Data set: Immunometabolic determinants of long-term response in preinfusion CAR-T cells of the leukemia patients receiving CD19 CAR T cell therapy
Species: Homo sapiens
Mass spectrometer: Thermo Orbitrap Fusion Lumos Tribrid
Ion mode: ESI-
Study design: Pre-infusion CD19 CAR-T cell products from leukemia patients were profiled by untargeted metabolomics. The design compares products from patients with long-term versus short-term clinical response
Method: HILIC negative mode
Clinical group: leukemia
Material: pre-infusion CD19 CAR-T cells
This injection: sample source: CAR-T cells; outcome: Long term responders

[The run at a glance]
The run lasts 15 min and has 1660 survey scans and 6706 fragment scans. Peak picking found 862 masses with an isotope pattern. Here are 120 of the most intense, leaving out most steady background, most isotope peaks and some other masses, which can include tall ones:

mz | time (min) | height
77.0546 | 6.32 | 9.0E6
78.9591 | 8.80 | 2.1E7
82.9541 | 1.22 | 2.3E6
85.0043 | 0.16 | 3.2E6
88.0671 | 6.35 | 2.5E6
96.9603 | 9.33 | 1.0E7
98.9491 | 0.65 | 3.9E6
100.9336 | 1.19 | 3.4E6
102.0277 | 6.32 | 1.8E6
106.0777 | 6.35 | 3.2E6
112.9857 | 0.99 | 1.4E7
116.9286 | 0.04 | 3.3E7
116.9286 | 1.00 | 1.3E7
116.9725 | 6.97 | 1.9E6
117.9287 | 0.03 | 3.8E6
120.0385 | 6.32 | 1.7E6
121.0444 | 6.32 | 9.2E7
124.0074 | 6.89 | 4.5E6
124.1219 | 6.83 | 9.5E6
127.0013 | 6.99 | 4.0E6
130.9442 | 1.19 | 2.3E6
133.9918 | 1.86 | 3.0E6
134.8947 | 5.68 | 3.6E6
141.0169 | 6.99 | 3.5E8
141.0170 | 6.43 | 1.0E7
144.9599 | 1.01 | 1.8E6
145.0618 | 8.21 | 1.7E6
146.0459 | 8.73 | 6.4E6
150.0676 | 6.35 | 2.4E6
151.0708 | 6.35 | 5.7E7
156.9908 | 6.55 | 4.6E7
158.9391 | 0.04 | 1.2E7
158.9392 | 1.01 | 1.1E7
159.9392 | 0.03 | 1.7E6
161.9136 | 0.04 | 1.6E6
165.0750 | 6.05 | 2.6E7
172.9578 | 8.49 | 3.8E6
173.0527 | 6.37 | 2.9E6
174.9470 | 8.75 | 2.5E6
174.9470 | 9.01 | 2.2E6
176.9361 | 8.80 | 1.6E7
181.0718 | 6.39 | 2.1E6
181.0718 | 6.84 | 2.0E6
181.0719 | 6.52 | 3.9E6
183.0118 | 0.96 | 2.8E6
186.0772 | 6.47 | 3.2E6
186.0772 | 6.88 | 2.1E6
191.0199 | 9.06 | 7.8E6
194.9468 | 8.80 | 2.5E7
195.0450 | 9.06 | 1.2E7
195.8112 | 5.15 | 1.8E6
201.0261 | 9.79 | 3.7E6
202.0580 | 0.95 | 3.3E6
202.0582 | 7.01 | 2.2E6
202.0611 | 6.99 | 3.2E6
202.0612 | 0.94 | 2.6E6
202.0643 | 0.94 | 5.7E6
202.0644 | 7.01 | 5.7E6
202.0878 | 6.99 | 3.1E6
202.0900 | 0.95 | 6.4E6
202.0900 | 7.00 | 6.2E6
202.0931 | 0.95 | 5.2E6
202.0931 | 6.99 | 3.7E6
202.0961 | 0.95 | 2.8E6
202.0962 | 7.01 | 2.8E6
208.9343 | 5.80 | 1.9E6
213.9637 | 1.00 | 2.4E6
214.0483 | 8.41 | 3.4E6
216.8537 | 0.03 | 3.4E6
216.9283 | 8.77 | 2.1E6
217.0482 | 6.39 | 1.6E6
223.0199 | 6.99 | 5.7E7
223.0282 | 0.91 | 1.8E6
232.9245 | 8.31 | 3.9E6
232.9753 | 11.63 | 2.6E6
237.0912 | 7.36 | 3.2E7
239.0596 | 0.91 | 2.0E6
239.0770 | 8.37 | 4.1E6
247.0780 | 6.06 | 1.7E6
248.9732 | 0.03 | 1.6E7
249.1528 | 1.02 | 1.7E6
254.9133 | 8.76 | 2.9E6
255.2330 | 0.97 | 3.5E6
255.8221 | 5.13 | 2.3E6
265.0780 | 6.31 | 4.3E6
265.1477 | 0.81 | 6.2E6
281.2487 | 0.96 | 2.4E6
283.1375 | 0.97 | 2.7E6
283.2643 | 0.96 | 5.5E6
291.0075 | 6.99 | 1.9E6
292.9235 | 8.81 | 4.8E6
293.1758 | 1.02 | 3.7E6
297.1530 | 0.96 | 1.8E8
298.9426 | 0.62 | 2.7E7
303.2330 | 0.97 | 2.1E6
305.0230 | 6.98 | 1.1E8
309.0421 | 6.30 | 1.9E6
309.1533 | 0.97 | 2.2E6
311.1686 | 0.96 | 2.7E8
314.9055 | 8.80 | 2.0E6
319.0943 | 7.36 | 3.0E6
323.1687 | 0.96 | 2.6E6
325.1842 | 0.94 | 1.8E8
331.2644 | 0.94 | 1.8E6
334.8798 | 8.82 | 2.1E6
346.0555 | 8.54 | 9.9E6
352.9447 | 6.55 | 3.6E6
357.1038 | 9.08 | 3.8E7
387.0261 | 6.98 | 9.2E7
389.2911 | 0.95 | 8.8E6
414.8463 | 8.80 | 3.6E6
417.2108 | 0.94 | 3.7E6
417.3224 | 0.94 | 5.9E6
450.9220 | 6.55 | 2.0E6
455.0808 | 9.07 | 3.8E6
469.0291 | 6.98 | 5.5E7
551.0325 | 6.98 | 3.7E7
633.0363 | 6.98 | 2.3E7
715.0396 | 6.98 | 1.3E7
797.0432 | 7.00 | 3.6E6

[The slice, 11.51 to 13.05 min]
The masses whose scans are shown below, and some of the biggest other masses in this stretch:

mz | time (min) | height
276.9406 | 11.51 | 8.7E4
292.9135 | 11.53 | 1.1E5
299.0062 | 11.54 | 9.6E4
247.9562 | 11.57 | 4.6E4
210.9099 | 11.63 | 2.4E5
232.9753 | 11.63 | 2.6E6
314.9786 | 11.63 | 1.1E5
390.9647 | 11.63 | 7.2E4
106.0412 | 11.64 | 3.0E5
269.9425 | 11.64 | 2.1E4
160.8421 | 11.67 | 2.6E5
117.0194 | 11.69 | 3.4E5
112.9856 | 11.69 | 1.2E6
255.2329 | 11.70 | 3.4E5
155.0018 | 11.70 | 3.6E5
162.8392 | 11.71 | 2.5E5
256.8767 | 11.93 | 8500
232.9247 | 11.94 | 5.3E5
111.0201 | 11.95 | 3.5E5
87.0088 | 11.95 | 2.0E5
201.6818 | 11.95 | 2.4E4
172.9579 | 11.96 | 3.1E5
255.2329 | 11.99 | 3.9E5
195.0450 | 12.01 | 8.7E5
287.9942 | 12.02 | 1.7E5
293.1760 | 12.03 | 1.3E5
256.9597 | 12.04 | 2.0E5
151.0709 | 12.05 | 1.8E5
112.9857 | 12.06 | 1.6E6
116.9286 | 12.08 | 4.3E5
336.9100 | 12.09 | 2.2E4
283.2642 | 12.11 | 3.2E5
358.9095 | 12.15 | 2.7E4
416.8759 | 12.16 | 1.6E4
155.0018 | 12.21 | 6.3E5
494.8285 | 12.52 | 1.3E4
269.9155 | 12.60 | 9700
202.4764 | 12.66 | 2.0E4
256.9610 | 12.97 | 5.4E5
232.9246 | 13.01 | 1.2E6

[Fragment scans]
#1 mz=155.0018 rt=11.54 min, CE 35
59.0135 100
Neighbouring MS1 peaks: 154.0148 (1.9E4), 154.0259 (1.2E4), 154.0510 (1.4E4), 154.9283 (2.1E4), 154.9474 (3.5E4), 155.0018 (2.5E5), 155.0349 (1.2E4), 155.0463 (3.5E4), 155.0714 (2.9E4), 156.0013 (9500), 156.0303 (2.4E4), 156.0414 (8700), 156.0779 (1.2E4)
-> Ion formula probably C3H7O5S-. The call may need more than this one scan. Estimated probability 0.84.
Structure candidates for C3H8O5S [M-H]-, most likely first: LLQ, O=S(=O)(O)CC(O)CO: 0.45; 2,2-dihydroxypropane-1-sulfonic acid, CC(O)(O)CS(=O)(=O)O: 0.03; none of these: 0.52
Peaks: 59.0135: C2H3O2- (loss of CH4O3S)

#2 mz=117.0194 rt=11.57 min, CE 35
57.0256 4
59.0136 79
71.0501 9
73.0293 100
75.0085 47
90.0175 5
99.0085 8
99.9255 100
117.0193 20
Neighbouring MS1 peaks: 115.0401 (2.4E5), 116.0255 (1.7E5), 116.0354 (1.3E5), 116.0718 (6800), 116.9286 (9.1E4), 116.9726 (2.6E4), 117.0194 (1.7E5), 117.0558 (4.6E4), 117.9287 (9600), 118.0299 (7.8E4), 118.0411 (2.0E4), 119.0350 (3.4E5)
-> [M-H]- of C4H6O4; best candidate, uncertain: Succinic acid, O=C(O)CCC(=O)O. Estimated probability 0.63. The spectrum may be mixed.
Structure candidates for C4H6O4 [M-H]-, most likely first: Succinic acid, O=C(O)CCC(=O)O: 0.63; none of these: 0.37
Peaks: 59.0136: C2H3O2- (loss of C2H2O2); 73.0293: C3H5O2- (loss of CO2); 75.0085: C2H3O3- (loss of C2H2O); 99.0085: C4H3O3- (loss of H2O); 117.0193: precursor

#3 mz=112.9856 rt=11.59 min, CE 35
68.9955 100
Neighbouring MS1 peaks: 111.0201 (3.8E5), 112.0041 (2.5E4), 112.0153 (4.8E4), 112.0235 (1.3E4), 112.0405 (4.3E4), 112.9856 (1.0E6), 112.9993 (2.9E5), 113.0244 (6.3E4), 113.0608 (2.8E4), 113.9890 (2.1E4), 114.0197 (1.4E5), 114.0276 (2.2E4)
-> [M-H]- of C2HF3O2; best candidate, uncertain: Trifluoroacetic acid, O=C(O)C(F)(F)F. Estimated probability 0.61. Likely class: Carboxylic acids and derivatives. This scan alone may not settle the call.
Structure candidates for C2HF3O2 [M-H]-, most likely first: Trifluoroacetic acid, O=C(O)C(F)(F)F: 0.61; 2,2-difluoro-2-hydroxyacetyl fluoride, O=C(F)C(O)(F)F: 0.04; none of these: 0.35
Peaks: 68.9955: CF3- (loss of CO2)

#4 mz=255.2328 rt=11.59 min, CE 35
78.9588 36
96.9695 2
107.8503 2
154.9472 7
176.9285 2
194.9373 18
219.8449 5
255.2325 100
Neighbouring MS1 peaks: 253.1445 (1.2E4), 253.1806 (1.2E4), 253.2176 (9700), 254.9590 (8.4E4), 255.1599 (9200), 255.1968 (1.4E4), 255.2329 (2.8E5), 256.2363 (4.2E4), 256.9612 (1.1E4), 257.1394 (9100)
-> Ion formula C16H31O2-; adduct and structure open.

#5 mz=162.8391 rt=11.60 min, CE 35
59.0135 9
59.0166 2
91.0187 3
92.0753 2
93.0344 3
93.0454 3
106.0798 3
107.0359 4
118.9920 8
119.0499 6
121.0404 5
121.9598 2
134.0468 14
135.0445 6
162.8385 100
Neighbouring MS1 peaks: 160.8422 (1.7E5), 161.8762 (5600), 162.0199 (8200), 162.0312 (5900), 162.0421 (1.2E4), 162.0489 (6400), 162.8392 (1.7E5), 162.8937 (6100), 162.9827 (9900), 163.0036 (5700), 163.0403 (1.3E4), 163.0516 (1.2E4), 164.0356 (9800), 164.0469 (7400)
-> Not annotated.

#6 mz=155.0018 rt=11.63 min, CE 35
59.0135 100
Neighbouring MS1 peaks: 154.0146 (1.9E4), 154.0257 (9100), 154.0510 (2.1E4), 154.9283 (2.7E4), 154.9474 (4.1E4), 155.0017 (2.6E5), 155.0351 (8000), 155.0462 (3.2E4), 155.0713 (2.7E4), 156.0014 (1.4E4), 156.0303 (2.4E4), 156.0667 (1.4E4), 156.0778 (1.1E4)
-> Ion formula probably C3H7O5S-. The call may need more than this one scan. Estimated probability 0.84.
Structure candidates for C3H8O5S [M-H]-, most likely first: LLQ, O=S(=O)(O)CC(O)CO: 0.45; 2,2-dihydroxypropane-1-sulfonic acid, CC(O)(O)CS(=O)(=O)O: 0.03; none of these: 0.52
Peaks: 59.0135: C2H3O2- (loss of CH4O3S)

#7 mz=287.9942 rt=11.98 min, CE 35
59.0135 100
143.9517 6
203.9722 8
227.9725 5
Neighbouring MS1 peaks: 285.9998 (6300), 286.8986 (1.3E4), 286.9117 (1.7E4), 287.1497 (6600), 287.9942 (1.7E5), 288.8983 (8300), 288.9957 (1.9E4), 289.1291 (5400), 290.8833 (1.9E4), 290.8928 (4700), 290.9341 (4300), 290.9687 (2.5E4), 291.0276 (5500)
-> Candidate ion formulas, none certain: C8H8N3O5P2- 0.55. The first would be C8H9N3O5P2 as [M-H]-. Assuming C8H8N3O5P2-: assigned product ions: 227.9725 C6H4N3O3P2-, 203.9722 C4H4N3O3P2-, 59.0135 C2H3O2-.

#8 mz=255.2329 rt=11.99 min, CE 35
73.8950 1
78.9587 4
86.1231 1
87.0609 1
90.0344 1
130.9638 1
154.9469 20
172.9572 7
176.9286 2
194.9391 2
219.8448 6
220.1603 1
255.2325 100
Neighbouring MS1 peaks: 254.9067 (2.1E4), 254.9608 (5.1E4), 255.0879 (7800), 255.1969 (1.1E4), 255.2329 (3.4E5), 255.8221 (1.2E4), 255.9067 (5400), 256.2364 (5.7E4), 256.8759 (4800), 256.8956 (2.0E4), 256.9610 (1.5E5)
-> Ion formula C16H31O2-; adduct and structure open.

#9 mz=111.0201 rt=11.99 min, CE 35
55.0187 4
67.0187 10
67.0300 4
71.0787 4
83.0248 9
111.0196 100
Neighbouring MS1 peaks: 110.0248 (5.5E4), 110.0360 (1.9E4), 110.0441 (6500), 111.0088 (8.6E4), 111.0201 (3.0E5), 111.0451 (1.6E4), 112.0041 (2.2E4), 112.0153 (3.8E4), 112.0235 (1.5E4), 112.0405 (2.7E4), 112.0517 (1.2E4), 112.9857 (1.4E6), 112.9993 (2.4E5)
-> Likely formula C4H4N2O2 ([M-H]-, ion C4H3N2O2-). Estimated probability 0.90.
Structure candidates for C4H4N2O2 [M-H]-, most likely first: 6-hydroxy-4H-pyridazin-3-one, O=C1CC=C(O)N=N1: 0.07; [O-][n+]1ccncc1O: 0.05; 3H-imidazole-4-carboxylic acid, O=C(O)c1c[nH]cn1: 0.05; 1H-pyrazole-4-carboxylic acid, O=C(O)c1cn[nH]c1: 0.04; none of these: 0.79
Peaks: 55.0187: C3H3O- (loss of CN2O); 67.0300: C3H3N2- (loss of CO2); 83.0248: C3H3N2O- (loss of CO); 111.0196: precursor

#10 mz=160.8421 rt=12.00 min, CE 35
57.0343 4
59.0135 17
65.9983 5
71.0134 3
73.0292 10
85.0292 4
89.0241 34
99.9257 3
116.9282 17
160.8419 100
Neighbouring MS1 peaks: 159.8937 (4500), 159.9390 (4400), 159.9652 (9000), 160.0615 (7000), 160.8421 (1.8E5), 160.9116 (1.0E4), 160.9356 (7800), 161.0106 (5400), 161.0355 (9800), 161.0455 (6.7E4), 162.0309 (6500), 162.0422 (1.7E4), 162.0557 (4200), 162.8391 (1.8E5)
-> No annotation.

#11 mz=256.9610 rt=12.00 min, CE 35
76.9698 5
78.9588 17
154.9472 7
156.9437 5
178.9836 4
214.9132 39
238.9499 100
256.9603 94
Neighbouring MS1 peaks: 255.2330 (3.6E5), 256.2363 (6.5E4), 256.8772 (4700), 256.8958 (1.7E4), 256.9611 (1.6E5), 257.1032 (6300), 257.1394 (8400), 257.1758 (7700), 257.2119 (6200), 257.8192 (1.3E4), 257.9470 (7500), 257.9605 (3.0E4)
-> Reads as inorganic or metal-containing ion. Estimated probability 0.80.

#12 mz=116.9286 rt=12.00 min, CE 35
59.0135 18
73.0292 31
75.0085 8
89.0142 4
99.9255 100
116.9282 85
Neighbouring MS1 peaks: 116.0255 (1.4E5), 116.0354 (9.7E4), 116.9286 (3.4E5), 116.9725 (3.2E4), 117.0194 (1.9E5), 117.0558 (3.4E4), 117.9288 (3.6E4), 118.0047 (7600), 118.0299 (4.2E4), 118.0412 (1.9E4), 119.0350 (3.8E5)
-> Reads as inorganic or metal-containing ion. This scan alone may not settle the call. Estimated probability 0.78.

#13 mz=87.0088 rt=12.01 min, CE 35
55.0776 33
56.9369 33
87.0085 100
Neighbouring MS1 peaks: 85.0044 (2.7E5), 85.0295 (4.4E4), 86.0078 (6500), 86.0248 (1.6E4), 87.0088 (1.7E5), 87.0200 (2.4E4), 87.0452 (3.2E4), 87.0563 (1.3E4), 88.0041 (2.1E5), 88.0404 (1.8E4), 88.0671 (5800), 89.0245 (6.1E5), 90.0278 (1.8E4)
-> Ion formula probably C3H3O3-. This scan alone may not settle the call.

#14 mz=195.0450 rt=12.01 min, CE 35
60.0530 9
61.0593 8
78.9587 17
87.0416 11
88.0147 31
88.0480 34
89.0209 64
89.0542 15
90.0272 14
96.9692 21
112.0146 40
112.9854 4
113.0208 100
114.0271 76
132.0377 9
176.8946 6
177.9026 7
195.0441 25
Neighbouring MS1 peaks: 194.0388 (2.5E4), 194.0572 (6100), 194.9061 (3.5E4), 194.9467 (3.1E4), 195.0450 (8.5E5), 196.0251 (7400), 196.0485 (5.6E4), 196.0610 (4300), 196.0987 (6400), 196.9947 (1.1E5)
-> Ion formula probably C5H11N2O4S-. The call may need more than this one scan. Some main peaks are unassigned, so the spectrum may be mixed.

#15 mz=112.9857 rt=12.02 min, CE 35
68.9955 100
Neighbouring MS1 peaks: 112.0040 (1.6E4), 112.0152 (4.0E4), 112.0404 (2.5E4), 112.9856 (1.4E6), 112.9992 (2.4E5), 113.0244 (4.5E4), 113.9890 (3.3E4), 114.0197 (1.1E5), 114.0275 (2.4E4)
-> Likely Trifluoroacetic acid, O=C(O)C(F)(F)F (C2HF3O2, [M-H]-). This scan alone may not settle the call. Estimated probability 0.77.
Structure candidates for C2HF3O2 [M-H]-, most likely first: Trifluoroacetic acid, O=C(O)C(F)(F)F: 0.77; none of these: 0.23
Peaks: 68.9955: CF3- (loss of CO2)

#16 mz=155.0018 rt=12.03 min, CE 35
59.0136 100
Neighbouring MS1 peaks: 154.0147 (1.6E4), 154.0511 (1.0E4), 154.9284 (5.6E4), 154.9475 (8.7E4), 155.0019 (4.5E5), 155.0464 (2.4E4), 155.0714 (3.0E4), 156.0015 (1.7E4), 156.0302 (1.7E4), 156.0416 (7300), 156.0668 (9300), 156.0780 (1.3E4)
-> Ion formula probably C3H7O5S-. The call may need more than this one scan. Estimated probability 0.84.
Structure candidates for C3H8O5S [M-H]-, most likely first: LLQ, O=S(=O)(O)CC(O)CO: 0.45; 2,2-dihydroxypropane-1-sulfonic acid, CC(O)(O)CS(=O)(=O)O: 0.03; none of these: 0.52
Peaks: 59.0136: C2H3O2- (loss of CH4O3S)

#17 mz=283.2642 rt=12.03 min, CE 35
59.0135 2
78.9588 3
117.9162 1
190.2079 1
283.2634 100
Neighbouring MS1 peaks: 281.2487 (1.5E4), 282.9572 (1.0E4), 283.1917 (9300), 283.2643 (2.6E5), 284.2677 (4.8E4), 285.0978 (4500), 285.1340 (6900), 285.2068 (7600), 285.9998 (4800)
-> Likely formula C18H36O2 ([M-H]-, ion C18H35O2-).

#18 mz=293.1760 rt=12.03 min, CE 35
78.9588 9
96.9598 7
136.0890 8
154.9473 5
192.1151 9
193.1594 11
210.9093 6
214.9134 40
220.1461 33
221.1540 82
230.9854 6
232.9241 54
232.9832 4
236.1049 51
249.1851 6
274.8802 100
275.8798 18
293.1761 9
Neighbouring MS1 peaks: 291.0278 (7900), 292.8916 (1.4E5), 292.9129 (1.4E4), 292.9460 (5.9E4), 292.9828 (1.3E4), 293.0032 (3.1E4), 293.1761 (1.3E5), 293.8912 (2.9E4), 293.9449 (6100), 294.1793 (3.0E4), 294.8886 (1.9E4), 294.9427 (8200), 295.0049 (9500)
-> Likely formula C17H26O4 ([M-H]-, ion C17H25O4-). Some main peaks are unassigned, so the spectrum may be mixed. The spectrum may be mixed.

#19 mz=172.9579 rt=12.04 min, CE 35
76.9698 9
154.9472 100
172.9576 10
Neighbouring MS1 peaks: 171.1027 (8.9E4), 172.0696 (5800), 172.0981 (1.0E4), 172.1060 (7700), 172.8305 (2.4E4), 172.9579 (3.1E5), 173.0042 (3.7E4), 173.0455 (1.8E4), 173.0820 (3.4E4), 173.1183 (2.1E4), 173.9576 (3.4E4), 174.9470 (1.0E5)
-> Reads as inorganic or metal-containing ion. Estimated probability 0.80.

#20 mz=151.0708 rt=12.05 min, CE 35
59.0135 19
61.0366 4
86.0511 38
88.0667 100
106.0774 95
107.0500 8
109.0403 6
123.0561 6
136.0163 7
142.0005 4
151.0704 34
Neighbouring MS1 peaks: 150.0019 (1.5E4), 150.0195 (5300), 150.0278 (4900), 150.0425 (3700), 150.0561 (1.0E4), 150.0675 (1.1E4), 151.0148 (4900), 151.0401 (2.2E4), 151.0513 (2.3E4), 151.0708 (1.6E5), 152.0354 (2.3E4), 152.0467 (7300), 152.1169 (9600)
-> Fragments with one fitting formula: 59.0135 C2H3O2-.

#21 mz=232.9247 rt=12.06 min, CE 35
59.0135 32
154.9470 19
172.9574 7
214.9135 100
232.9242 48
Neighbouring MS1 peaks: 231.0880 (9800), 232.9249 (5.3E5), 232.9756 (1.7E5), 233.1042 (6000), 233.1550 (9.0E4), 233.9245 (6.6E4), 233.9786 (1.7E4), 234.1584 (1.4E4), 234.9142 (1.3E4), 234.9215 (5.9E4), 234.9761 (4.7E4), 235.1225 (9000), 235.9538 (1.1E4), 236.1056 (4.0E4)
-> Reads as inorganic or metal-containing ion. Estimated probability 0.80.

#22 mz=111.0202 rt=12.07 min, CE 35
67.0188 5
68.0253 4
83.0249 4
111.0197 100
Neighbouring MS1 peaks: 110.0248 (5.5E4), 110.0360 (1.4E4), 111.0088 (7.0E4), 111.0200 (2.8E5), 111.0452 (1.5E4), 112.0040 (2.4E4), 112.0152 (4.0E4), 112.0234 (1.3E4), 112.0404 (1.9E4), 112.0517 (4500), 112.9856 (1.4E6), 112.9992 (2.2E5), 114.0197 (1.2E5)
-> Likely formula C4H4N2O2 ([M-H]-, ion C4H3N2O2-).

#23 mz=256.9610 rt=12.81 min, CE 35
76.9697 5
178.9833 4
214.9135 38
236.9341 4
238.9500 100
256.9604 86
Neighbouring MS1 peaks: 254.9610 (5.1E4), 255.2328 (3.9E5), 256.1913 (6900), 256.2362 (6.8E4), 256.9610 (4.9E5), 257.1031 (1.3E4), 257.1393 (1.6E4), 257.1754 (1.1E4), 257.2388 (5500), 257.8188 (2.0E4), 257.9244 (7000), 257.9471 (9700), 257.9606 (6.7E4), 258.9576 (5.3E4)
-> Reads as inorganic or metal-containing ion. Estimated probability 0.80.

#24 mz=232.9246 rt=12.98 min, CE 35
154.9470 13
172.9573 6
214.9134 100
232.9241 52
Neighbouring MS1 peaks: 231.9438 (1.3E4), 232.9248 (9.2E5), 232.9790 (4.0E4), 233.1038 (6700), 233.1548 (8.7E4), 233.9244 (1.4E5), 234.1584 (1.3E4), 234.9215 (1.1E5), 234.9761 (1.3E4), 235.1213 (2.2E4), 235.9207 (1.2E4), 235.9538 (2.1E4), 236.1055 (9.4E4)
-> Reads as inorganic or metal-containing ion. Estimated probability 0.80.

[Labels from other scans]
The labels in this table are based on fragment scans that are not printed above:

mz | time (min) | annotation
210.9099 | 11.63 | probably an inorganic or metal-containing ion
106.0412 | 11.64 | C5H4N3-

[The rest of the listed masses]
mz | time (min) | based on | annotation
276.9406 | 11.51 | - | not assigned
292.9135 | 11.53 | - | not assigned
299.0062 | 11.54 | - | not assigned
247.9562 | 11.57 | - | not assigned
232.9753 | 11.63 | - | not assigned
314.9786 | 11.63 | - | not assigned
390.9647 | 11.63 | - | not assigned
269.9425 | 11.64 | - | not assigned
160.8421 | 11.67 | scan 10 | not assigned
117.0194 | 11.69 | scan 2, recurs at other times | tentatively Succinic acid, C4H6O4 [M-H]- (the spectrum may be mixed) (perhaps background, or a peak's tail)
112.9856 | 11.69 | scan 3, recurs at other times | tentatively Trifluoroacetic acid, C2HF3O2 [M-H]-, usually a lab contaminant (perhaps background, or a peak's tail)
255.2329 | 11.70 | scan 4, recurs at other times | probably C16H31O2- (perhaps background, or a peak's tail)
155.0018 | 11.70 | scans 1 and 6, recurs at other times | tentatively C3H7O5S- (perhaps background, or a peak's tail)
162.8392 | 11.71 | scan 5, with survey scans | probably an isotope peak of 160.8421
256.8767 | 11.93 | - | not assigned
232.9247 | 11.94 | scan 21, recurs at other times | probably an inorganic or metal-containing ion (perhaps background, or a peak's tail)
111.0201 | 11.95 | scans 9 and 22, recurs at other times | probably C4H4N2O2 [M-H]- (perhaps background, or a peak's tail)
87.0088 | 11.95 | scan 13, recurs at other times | tentatively C3H3O3- (perhaps background, or a peak's tail)
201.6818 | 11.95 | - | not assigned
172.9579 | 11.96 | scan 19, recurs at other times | probably an inorganic or metal-containing ion (perhaps background, or a peak's tail)
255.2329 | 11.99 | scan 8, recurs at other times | probably C16H31O2- (perhaps background, or a peak's tail)
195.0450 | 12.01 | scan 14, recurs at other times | tentatively C5H11N2O4S- (the spectrum may be mixed) (perhaps background, or a peak's tail)
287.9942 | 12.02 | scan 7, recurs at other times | not assigned (perhaps background, or a peak's tail)
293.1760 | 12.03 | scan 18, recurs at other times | probably C17H26O4 [M-H]- (the spectrum may be mixed) (perhaps background, or a peak's tail)
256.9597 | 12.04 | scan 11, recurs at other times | probably an inorganic or metal-containing ion (perhaps background, or a peak's tail)
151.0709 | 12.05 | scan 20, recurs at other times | not assigned (perhaps background, or a peak's tail)
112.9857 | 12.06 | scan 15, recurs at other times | likely Trifluoroacetic acid, C2HF3O2 [M-H]-, usually a lab contaminant (perhaps background, or a peak's tail)
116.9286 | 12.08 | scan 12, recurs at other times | probably an inorganic or metal-containing ion (perhaps background, or a peak's tail)
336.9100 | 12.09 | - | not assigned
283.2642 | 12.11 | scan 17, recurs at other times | probably C18H36O2 [M-H]- (perhaps background, or a peak's tail)
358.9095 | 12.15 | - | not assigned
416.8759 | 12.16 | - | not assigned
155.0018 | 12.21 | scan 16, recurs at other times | tentatively C3H7O5S- (perhaps background, or a peak's tail)
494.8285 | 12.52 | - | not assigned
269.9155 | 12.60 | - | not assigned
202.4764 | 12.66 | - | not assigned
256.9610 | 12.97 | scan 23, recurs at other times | probably an inorganic or metal-containing ion (perhaps background, or a peak's tail)
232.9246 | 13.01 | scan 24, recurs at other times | probably an inorganic or metal-containing ion (perhaps background, or a peak's tail)